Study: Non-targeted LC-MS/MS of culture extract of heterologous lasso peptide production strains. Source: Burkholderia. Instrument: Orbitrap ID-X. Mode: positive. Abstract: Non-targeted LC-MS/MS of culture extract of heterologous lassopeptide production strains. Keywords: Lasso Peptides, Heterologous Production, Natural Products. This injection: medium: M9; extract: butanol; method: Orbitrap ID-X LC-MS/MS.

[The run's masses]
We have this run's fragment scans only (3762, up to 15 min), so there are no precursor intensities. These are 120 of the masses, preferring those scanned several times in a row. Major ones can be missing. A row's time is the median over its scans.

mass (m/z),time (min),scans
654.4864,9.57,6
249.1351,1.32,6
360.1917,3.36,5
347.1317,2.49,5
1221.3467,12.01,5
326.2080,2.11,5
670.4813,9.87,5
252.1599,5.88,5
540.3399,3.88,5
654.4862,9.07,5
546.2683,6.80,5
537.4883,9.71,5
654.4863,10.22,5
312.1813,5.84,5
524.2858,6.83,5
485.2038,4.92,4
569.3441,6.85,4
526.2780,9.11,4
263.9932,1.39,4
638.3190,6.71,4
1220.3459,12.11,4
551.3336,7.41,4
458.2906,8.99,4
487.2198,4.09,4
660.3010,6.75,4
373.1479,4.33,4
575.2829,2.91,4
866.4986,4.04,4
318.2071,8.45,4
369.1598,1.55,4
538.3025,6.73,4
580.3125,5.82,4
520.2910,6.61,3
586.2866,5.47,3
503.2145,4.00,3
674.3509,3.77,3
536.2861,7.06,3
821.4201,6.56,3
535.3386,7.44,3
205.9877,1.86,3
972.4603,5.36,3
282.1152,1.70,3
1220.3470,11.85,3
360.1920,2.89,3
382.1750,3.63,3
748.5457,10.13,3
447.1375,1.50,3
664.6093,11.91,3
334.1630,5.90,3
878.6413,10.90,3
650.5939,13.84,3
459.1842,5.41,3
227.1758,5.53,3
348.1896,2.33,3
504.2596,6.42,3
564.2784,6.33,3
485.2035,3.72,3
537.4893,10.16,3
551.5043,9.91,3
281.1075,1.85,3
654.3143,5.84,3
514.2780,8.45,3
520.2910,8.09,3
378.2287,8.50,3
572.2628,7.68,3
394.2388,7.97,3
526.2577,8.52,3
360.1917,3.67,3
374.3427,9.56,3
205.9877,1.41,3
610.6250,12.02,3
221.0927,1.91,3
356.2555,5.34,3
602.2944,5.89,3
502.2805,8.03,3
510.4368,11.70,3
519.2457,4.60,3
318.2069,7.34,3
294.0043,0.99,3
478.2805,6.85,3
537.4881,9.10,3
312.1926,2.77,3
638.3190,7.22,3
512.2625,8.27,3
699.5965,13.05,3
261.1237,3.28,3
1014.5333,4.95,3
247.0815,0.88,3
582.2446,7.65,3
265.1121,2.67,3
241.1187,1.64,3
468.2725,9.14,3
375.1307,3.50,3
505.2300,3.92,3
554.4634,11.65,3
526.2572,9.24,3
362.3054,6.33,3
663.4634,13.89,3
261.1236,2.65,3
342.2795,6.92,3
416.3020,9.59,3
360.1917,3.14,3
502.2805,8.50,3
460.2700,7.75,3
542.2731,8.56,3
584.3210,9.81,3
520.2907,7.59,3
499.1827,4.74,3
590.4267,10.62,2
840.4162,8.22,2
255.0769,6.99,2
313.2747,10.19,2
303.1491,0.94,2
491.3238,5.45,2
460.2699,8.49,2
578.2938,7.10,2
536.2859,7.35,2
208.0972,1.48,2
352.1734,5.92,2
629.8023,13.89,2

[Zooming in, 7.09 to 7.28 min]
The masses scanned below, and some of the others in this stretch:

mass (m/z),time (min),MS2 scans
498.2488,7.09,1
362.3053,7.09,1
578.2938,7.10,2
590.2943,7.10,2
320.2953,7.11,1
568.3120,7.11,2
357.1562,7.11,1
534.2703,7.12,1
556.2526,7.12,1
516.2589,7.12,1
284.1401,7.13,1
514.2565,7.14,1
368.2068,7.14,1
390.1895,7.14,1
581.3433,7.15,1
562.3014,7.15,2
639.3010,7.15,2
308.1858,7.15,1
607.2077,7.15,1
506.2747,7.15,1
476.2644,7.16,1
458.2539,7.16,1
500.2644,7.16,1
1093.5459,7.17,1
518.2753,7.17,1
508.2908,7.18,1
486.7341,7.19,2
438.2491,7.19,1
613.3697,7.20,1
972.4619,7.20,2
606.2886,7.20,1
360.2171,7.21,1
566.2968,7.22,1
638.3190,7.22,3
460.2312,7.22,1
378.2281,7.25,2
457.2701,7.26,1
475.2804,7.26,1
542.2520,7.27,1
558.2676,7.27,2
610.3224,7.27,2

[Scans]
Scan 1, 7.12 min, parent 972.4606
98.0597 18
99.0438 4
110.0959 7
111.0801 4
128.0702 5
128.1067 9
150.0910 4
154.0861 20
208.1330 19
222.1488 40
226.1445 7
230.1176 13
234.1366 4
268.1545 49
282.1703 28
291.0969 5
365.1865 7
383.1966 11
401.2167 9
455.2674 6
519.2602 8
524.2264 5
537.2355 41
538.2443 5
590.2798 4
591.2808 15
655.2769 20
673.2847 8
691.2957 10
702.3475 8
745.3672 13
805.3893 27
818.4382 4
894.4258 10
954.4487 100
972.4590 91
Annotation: Tentative composition C50H63N9NaO10+.
Annotated peaks: 98.0597 C5H8NO+; 99.0438 C5H7O2+; 110.0959 C7H12N+; 111.0801 C7H11O+; 128.0702 C6H10NO2+; 128.1067 C7H14NO+; 154.0861 C8H12NO2+; 208.1330 C12H18NO2+; 222.1488 C13H20NO2+; 226.1445 C12H20NO3+; 230.1176 C14H16NO2+; 268.1545 C14H22NO4+; 894.4258 C48H57N9NaO7+ loss of C2H6O3; 954.4487 C50H61N9NaO9+ loss of H2O; 972.4590 precursor

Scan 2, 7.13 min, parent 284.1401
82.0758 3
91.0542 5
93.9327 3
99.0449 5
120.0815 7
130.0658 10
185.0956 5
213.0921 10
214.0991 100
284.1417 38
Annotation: Ion formula C19H19NNa+; adduct and structure open. Possibly formed in the source. Much of the strong signal is not assigned to this ion.

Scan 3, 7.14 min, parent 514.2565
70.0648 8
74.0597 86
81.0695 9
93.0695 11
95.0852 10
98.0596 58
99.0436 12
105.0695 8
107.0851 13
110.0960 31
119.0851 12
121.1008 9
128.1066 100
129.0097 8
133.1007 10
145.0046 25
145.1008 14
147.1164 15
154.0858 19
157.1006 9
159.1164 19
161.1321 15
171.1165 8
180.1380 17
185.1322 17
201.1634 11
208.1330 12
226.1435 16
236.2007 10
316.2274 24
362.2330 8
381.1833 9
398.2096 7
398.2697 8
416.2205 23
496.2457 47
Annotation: Losses from the precursor: H2O to 496.2457. Ranked ion formulas (unconfirmed): C25H41NO8P+, score 0.78; C27H36N3O7+, score 0.14. Under C25H41NO8P+: assigned ions: 496.2457 C25H39NO7P+, 416.2205 C20H35NO6P+, 398.2096 C20H33NO5P+, 381.1833 C20H30O5P+, 362.2330 C21H32NO4+, 316.2274 C20H30NO2+, 236.2007 C15H26NO+, 226.1435 C12H20NO3+, 208.1330 C12H18NO2+, 201.1634 C15H21+, 185.1322 C14H17+, 180.1380 C11H18NO+, 171.1165 C13H15+, 161.1321 C12H17+, 159.1164 C12H15+, 157.1006 C12H13+, 154.0858 C8H12NO2+, 147.1164 C11H15+, 145.1008 C11H13+, 145.0046 C5H6O3P+, 133.1007 C10H13+, 128.1066 C7H14NO+, 121.1008 C9H13+, 119.0851 C9H11+, 110.0960 C7H12N+, 107.0851 C8H11+, 105.0695 C8H9+, 99.0436 C5H7O2+, 98.0596 C5H8NO+, 95.0852 C7H11+, 93.0695 C7H9+, 81.0695 C6H9+, 74.0597 C3H8NO+, 70.0648 C4H8N+. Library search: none.

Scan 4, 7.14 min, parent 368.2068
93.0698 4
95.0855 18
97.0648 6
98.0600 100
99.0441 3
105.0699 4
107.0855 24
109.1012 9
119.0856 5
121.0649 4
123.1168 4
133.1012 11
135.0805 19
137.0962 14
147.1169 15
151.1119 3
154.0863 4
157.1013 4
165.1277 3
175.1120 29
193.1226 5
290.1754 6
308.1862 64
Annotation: Likely formula C19H29NO6 ([M+H]+, ion C19H30NO6+).
Ranked candidates for C19H29NO6 [M+H]+: CC(=O)OC(C)C=CC(=O)NC1CC(C)C(CC=C(C)C(=O)O)OC1C (in silico), p=14%; something else, p=86%
Annotated peaks: 95.0855 C7H11+; 97.0648 C6H9O+; 98.0600 C5H8NO+; 105.0699 C8H9+; 107.0855 C8H11+; 109.1012 C8H13+; 119.0856 C9H11+; 133.1012 C10H13+; 135.0805 C9H11O+; 137.0962 C9H13O+; 147.1169 C11H15+; 157.1013 C12H13+; 175.1120 C12H15O+; 193.1226 C12H17O2+; 290.1754 C17H24NO3+ loss of C2H6O3; 308.1862 C17H26NO4+ loss of C2H4O2

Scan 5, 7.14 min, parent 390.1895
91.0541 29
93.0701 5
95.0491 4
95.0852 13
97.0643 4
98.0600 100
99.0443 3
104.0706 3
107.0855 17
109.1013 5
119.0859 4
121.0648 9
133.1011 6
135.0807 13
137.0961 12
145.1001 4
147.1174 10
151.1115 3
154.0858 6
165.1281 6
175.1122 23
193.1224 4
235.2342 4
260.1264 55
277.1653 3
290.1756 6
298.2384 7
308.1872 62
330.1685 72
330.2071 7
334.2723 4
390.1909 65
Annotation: Elutes with scan 4, and the two masses fit one molecule, C19H29NO6, as [M+H]+ there and [M+Na]+ here. So this ion is probably C19H29NNaO6+.
Annotated peaks: 91.0541 C7H7+; 93.0701 C7H9+; 95.0852 C7H11+; 98.0600 C5H8NO+; 107.0855 C8H11+; 109.1013 C8H13+; 121.0648 C8H9O+; 133.1011 C10H13+; 135.0807 C9H11O+; 137.0961 C9H13O+; 147.1174 C11H15+; 154.0858 C8H12NO2+; 165.1281 C11H17O+; 175.1122 C12H15O+; 193.1224 C12H17O2+; 260.1264 C13H19NNaO3+; 290.1756 C17H24NO3+; 330.1685 C17H25NNaO4+ loss of C2H4O2; 390.1909 precursor

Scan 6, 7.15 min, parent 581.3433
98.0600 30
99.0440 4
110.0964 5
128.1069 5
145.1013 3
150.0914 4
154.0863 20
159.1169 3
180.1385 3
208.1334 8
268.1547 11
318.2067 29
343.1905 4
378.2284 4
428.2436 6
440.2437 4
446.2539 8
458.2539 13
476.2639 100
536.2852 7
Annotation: Fragments with one fitting formula: 154.0863 C8H12NO2+, 128.1069 C7H14NO+, 98.0600 C5H8NO+. No confident formula. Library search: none.

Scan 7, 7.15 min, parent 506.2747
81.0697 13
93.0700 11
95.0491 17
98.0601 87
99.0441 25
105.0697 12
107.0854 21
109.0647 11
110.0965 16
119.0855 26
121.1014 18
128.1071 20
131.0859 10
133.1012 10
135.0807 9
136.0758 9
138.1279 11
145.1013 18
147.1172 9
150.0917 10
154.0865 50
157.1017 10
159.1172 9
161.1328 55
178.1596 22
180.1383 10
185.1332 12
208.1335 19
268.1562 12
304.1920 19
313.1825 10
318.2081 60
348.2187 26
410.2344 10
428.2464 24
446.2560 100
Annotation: Likely formula C27H39NO8 ([M+H]+, ion C27H40NO8+).
Annotated peaks: 81.0697 C6H9+; 93.0700 C7H9+; 95.0491 C6H7O+; 98.0601 C5H8NO+; 99.0441 C5H7O2+; 105.0697 C8H9+; 107.0854 C8H11+; 109.0647 C7H9O+; 110.0965 C7H12N+; 119.0855 C9H11+; 121.1014 C9H13+; 128.1071 C7H14NO+; 131.0859 C10H11+; 133.1012 C10H13+; 135.0807 C9H11O+; 136.0758 C8H10NO+; 138.1279 C9H16N+; 145.1013 C11H13+; 147.1172 C11H15+; 150.0917 C9H12NO+; 154.0865 C8H12NO2+; 157.1017 C12H13+; 159.1172 C12H15+; 161.1328 C12H17+; 178.1596 C12H20N+; 180.1383 C11H18NO+; 185.1332 C14H17+; 208.1335 C12H18NO2+

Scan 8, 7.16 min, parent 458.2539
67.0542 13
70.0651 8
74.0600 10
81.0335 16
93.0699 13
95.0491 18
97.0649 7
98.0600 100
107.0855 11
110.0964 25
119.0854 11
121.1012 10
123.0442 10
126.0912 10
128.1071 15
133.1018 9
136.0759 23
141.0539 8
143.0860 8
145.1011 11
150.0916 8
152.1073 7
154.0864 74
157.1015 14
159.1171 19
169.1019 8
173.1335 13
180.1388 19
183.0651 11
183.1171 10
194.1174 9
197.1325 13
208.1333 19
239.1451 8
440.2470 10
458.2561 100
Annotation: Ion formula C26H36NO6+; adduct and structure open.
Annotated peaks: 67.0542 C5H7+; 70.0651 C4H8N+; 74.0600 C3H8NO+; 81.0335 C5H5O+; 93.0699 C7H9+; 95.0491 C6H7O+; 97.0649 C6H9O+; 98.0600 C5H8NO+; 107.0855 C8H11+; 110.0964 C7H12N+; 119.0854 C9H11+; 121.1012 C9H13+; 123.0442 C7H7O2+; 126.0912 C7H12NO+; 128.1071 C7H14NO+; 133.1018 C10H13+; 136.0759 C8H10NO+; 141.0539 C7H9O3+; 143.0860 C11H11+; 145.1011 C11H13+; 150.0916 C9H12NO+; 152.1073 C9H14NO+; 154.0864 C8H12NO2+; 157.1015 C12H13+; 159.1171 C12H15+; 169.1019 C13H13+; 173.1335 C13H17+; 180.1388 C11H18NO+; 183.0651 C9H11O4+; 183.1171 C14H15+; 194.1174 C11H16NO2+; 197.1325 C15H17+; 208.1333 C12H18NO2+; 458.2561 precursor

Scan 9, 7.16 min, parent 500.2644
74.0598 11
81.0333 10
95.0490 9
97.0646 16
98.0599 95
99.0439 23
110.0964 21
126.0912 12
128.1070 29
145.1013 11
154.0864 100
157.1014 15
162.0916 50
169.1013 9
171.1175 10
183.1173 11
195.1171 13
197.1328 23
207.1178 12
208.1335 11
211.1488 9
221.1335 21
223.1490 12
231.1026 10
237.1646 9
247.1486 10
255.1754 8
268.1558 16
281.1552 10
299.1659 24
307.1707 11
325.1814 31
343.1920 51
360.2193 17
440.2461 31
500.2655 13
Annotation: Ion formula C28H38NO7+; adduct and structure open.
Annotated peaks: 74.0598 C3H8NO+; 81.0333 C5H5O+; 95.0490 C6H7O+; 97.0646 C6H9O+; 98.0599 C5H8NO+; 99.0439 C5H7O2+; 110.0964 C7H12N+; 126.0912 C7H12NO+; 128.1070 C7H14NO+; 145.1013 C11H13+; 154.0864 C8H12NO2+; 157.1014 C12H13+; 162.0916 C10H12NO+; 169.1013 C13H13+; 171.1175 C13H15+; 183.1173 C14H15+; 195.1171 C15H15+; 197.1328 C15H17+; 207.1178 C16H15+; 208.1335 C12H18NO2+; 211.1488 C16H19+; 223.1490 C17H19+; 237.1646 C18H21+; 247.1486 C19H19+; 255.1754 C18H23O+; 500.2655 precursor

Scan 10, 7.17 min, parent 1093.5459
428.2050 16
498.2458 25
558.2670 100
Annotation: Ion formula C56H82N2NaO18+; adduct and structure open. This ion alone may not settle the call. Much of the strong signal is not assigned to this ion.

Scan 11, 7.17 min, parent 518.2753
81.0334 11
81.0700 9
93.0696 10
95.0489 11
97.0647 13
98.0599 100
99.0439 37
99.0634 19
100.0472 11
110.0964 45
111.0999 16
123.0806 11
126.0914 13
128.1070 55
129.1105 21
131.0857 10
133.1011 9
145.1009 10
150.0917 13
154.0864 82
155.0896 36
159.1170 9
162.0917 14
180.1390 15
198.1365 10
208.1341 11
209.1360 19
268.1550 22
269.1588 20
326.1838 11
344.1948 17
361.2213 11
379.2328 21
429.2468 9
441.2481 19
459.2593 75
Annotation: Tentatively Thailanstatin A, CC(=O)OC(C)C=CC(=O)NC1CC(C)C(CC=C(C)C=CC2OC(CC(=O)O)CC3(CO3)C2O)OC1C or a related isomer (C28H41NO9, [M+H-H2O]+).
Annotated peaks: 81.0334 C5H5O+; 81.0700 C6H9+; 93.0696 C7H9+; 95.0489 C6H7O+; 97.0647 C6H9O+; 98.0599 C5H8NO+; 99.0439 C5H7O2+; 110.0964 C7H12N+; 123.0806 C8H11O+; 126.0914 C7H12NO+; 128.1070 C7H14NO+; 131.0857 C10H11+; 133.1011 C10H13+; 145.1009 C11H13+; 150.0917 C9H12NO+; 154.0864 C8H12NO2+; 159.1170 C12H15+; 162.0917 C10H12NO+; 180.1390 C11H18NO+; 208.1341 C12H18NO2+; 268.1550 C14H22NO4+; 269.1588 C11H25O7+; 361.2213 C18H33O7+; 379.2328 C18H35O8+; 429.2468 C22H37O8+ loss of C6H3N; 441.2481 C23H37O8+ loss of C5H3N

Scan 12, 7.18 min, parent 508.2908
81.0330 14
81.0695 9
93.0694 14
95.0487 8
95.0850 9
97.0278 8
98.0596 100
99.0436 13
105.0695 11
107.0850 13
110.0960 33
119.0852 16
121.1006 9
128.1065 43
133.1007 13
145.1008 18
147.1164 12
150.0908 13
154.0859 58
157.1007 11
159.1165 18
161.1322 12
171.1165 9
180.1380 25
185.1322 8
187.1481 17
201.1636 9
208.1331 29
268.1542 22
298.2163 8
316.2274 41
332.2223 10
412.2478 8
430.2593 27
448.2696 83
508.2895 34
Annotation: Ion formula C27H42NO8+; adduct and structure open.
Annotated peaks: 81.0330 C5H5O+; 81.0695 C6H9+; 93.0694 C7H9+; 95.0487 C6H7O+; 95.0850 C7H11+; 97.0278 C5H5O2+; 98.0596 C5H8NO+; 99.0436 C5H7O2+; 105.0695 C8H9+; 107.0850 C8H11+; 110.0960 C7H12N+; 119.0852 C9H11+; 121.1006 C9H13+; 128.1065 C7H14NO+; 133.1007 C10H13+; 145.1008 C11H13+; 147.1164 C11H15+; 150.0908 C9H12NO+; 154.0859 C8H12NO2+; 157.1007 C12H13+; 159.1165 C12H15+; 161.1322 C12H17+; 171.1165 C13H15+; 180.1380 C11H18NO+; 185.1322 C14H17+; 187.1481 C14H19+; 201.1636 C15H21+; 208.1331 C12H18NO2+; 268.1542 C14H22NO4+; 298.2163 C20H28NO+; 316.2274 C20H30NO2+; 332.2223 C20H30NO3+; 412.2478 C25H34NO4+; 430.2593 C25H36NO5+ loss of C2H6O3; 448.2696 C25H38NO6+ loss of C2H4O2; 508.2895 precursor

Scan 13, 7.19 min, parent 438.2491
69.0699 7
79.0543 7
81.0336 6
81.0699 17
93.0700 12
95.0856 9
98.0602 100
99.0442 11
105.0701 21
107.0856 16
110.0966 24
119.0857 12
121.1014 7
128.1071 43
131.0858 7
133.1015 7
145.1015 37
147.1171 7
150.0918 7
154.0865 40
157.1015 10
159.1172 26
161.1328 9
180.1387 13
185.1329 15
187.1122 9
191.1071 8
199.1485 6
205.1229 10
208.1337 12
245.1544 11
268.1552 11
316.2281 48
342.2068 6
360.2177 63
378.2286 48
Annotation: Likely formula C23H35NO7 ([M+H]+, ion C23H36NO7+).
Annotated peaks: 69.0699 C5H9+; 79.0543 C6H7+; 81.0336 C5H5O+; 81.0699 C6H9+; 93.0700 C7H9+; 95.0856 C7H11+; 98.0602 C5H8NO+; 99.0442 C5H7O2+; 105.0701 C8H9+; 107.0856 C8H11+; 110.0966 C7H12N+; 119.0857 C9H11+; 121.1014 C9H13+; 128.1071 C7H14NO+; 131.0858 C10H11+; 133.1015 C10H13+; 145.1015 C11H13+; 147.1171 C11H15+; 150.0918 C9H12NO+; 154.0865 C8H12NO2+; 157.1015 C12H13+; 159.1172 C12H15+; 161.1328 C12H17+; 180.1387 C11H18NO+; 185.1329 C14H17+; 187.1122 C13H15O+; 191.1071 C12H15O2+; 199.1485 C15H19+; 205.1229 C13H17O2+; 208.1337 C12H18NO2+; 245.1544 C16H21O2+; 268.1552 C14H22NO4+; 316.2281 C20H30NO2+; 342.2068 C21H28NO3+; 360.2177 C21H30NO4+ loss of C2H6O3; 378.2286 C21H32NO5+ loss of C2H4O2

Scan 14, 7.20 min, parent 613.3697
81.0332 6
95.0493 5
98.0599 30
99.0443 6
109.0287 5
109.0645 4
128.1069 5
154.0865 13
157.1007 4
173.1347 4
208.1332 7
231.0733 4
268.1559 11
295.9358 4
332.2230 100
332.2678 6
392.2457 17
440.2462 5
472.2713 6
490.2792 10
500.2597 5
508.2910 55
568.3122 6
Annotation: Fragments with one fitting formula: 154.0865 C8H12NO2+, 109.0287 C6H5O2+, 99.0443 C5H7O2+, 98.0599 C5H8NO+, 81.0332 C5H5O+. No confident formula. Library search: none.

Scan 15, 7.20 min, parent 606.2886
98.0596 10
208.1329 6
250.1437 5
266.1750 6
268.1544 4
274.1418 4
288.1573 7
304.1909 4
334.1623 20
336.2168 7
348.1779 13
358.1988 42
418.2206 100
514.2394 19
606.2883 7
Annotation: Likely formula C29H45NO11 ([M+Na]+, ion C29H45NNaO11+). This ion alone may not settle the call.
Annotated peaks: 98.0596 C5H8NO+; 208.1329 C12H18NO2+; 250.1437 C14H20NO3+; 266.1750 C15H24NO3+; 288.1573 C15H23NNaO3+; 334.1623 C16H25NNaO5+; 336.2168 C19H30NO4+; 348.1779 C17H27NNaO5+; 358.1988 C19H29NNaO4+; 418.2206 C21H33NNaO6+; 514.2394 C26H37NNaO8+ loss of C3H8O3; 606.2883 precursor

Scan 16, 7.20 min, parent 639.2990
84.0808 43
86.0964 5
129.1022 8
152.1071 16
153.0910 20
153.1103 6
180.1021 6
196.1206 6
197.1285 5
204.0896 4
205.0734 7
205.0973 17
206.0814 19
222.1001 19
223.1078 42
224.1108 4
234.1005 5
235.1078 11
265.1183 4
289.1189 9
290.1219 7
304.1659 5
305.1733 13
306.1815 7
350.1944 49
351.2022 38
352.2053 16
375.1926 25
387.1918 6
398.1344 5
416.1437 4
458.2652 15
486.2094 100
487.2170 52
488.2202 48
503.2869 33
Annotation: Fragments with one fitting formula: 152.1071 C9H14NO+, 129.1022 C6H13N2O+, 86.0964 C5H12N+, 84.0808 C5H10N+. Often a marker: 84.0808 (lysine or pipecolate immonium); isomers are possible. No confident formula. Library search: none.

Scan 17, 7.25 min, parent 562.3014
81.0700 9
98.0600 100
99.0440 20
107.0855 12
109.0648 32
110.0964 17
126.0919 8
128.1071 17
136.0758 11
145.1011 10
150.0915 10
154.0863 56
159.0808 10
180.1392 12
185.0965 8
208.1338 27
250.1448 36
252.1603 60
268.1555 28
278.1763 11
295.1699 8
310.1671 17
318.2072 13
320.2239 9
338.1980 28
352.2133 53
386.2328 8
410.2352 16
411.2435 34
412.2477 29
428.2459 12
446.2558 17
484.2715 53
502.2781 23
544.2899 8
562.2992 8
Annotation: Likely formula C30H43NO9 ([M+H]+, ion C30H44NO9+).
Annotated peaks: 81.0700 C6H9+; 98.0600 C5H8NO+; 99.0440 C5H7O2+; 107.0855 C8H11+; 109.0648 C7H9O+; 110.0964 C7H12N+; 126.0919 C7H12NO+; 128.1071 C7H14NO+; 136.0758 C8H10NO+; 145.1011 C11H13+; 150.0915 C9H12NO+; 154.0863 C8H12NO2+; 159.0808 C11H11O+; 180.1392 C11H18NO+; 185.0965 C13H13O+; 208.1338 C12H18NO2+; 252.1603 C14H22NO3+; 295.1699 C20H23O2+; 318.2072 C19H28NO3+; 386.2328 C23H32NO4+; 412.2477 C25H34NO4+; 502.2781 C28H40NO7+ loss of C2H4O2; 544.2899 C30H42NO8+ loss of H2O; 562.2992 precursor

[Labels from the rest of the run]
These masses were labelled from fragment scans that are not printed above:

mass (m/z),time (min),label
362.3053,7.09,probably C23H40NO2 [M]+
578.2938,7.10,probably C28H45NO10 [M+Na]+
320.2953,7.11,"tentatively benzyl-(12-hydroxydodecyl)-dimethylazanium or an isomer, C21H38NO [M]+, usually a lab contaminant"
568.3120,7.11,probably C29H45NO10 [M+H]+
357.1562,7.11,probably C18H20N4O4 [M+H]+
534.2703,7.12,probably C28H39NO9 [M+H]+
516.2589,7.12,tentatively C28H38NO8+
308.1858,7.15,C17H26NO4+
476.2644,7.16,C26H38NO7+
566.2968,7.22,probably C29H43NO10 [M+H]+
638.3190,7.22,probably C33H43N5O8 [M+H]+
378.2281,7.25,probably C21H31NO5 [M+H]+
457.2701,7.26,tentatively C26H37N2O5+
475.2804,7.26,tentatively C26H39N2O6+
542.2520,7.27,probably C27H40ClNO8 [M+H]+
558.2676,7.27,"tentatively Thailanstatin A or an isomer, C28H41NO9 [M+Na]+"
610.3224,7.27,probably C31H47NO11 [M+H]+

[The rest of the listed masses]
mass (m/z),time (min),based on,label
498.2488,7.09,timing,probably [M+H-2H2O]+ of the molecule that gives 534.2703 (C28H39NO9)
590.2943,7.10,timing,probably [M+Na]+ of the molecule that gives 568.3120 (C29H45NO10)
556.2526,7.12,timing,probably [M+Na]+ of the molecule that gives 534.2703 (C28H39NO9)
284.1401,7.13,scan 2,probably C19H19NNa+ (the spectrum may be mixed)
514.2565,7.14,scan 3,unknown
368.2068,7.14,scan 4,probably C19H29NO6 [M+H]+
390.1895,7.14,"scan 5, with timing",probably [M+Na]+ of the molecule that gives 368.2068 (C19H29NO6)
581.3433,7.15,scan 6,unknown
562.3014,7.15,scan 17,probably C30H43NO9 [M+H]+
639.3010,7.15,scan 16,unknown
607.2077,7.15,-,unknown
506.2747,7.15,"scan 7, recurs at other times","probably C27H39NO8 [M+H]+ (perhaps background, or a peak's tail)"
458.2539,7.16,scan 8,C26H36NO6+
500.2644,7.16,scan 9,C28H38NO7+
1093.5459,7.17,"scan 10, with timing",probably [2M+Na]+ of the molecule that gives 518.2753 (tentatively Thailanstatin A or an isomer)
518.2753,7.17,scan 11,"tentatively Thailanstatin A or an isomer, C28H41NO9 [M+H-H2O]+"
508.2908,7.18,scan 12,C27H42NO8+
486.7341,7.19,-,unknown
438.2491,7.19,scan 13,probably C23H35NO7 [M+H]+
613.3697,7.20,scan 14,unknown
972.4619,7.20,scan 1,tentatively C50H63N9NaO10+
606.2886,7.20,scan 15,probably C29H45NO11 [M+Na]+
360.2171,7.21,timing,probably [M+H-H2O]+ of the molecule that gives 378.2281 (C21H31NO5)
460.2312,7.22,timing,probably [M+Na]+ of the molecule that gives 438.2491 (C23H35NO7)

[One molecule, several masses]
- At 7.11 min, 2 masses probably come from one molecule, C29H45NO10: 568.3120 [M+H]+ and 590.2943 [M+Na]+.
- At 7.12 min, 3 masses probably come from one molecule, C28H39NO9: 534.2703 [M+H]+, 556.2526 [M+Na]+ and 498.2488 [M+H-2H2O]+.
- At 7.14 min, 2 masses probably come from one molecule, C19H29NO6: 368.2068 [M+H]+ and 390.1895 [M+Na]+.
- At 7.17 min, 2 masses probably come from one molecule, tentatively Thailanstatin A or an isomer (C28H41NO9): 518.2753 [M+H-H2O]+ and 1093.5459 [2M+Na]+.
- At 7.19 min, 2 masses probably come from one molecule, C23H35NO7: 438.2491 [M+H]+ and 460.2312 [M+Na]+.
- At 7.25 min, 2 masses probably come from one molecule, C21H31NO5: 378.2281 [M+H]+ and 360.2171 [M+H-H2O]+.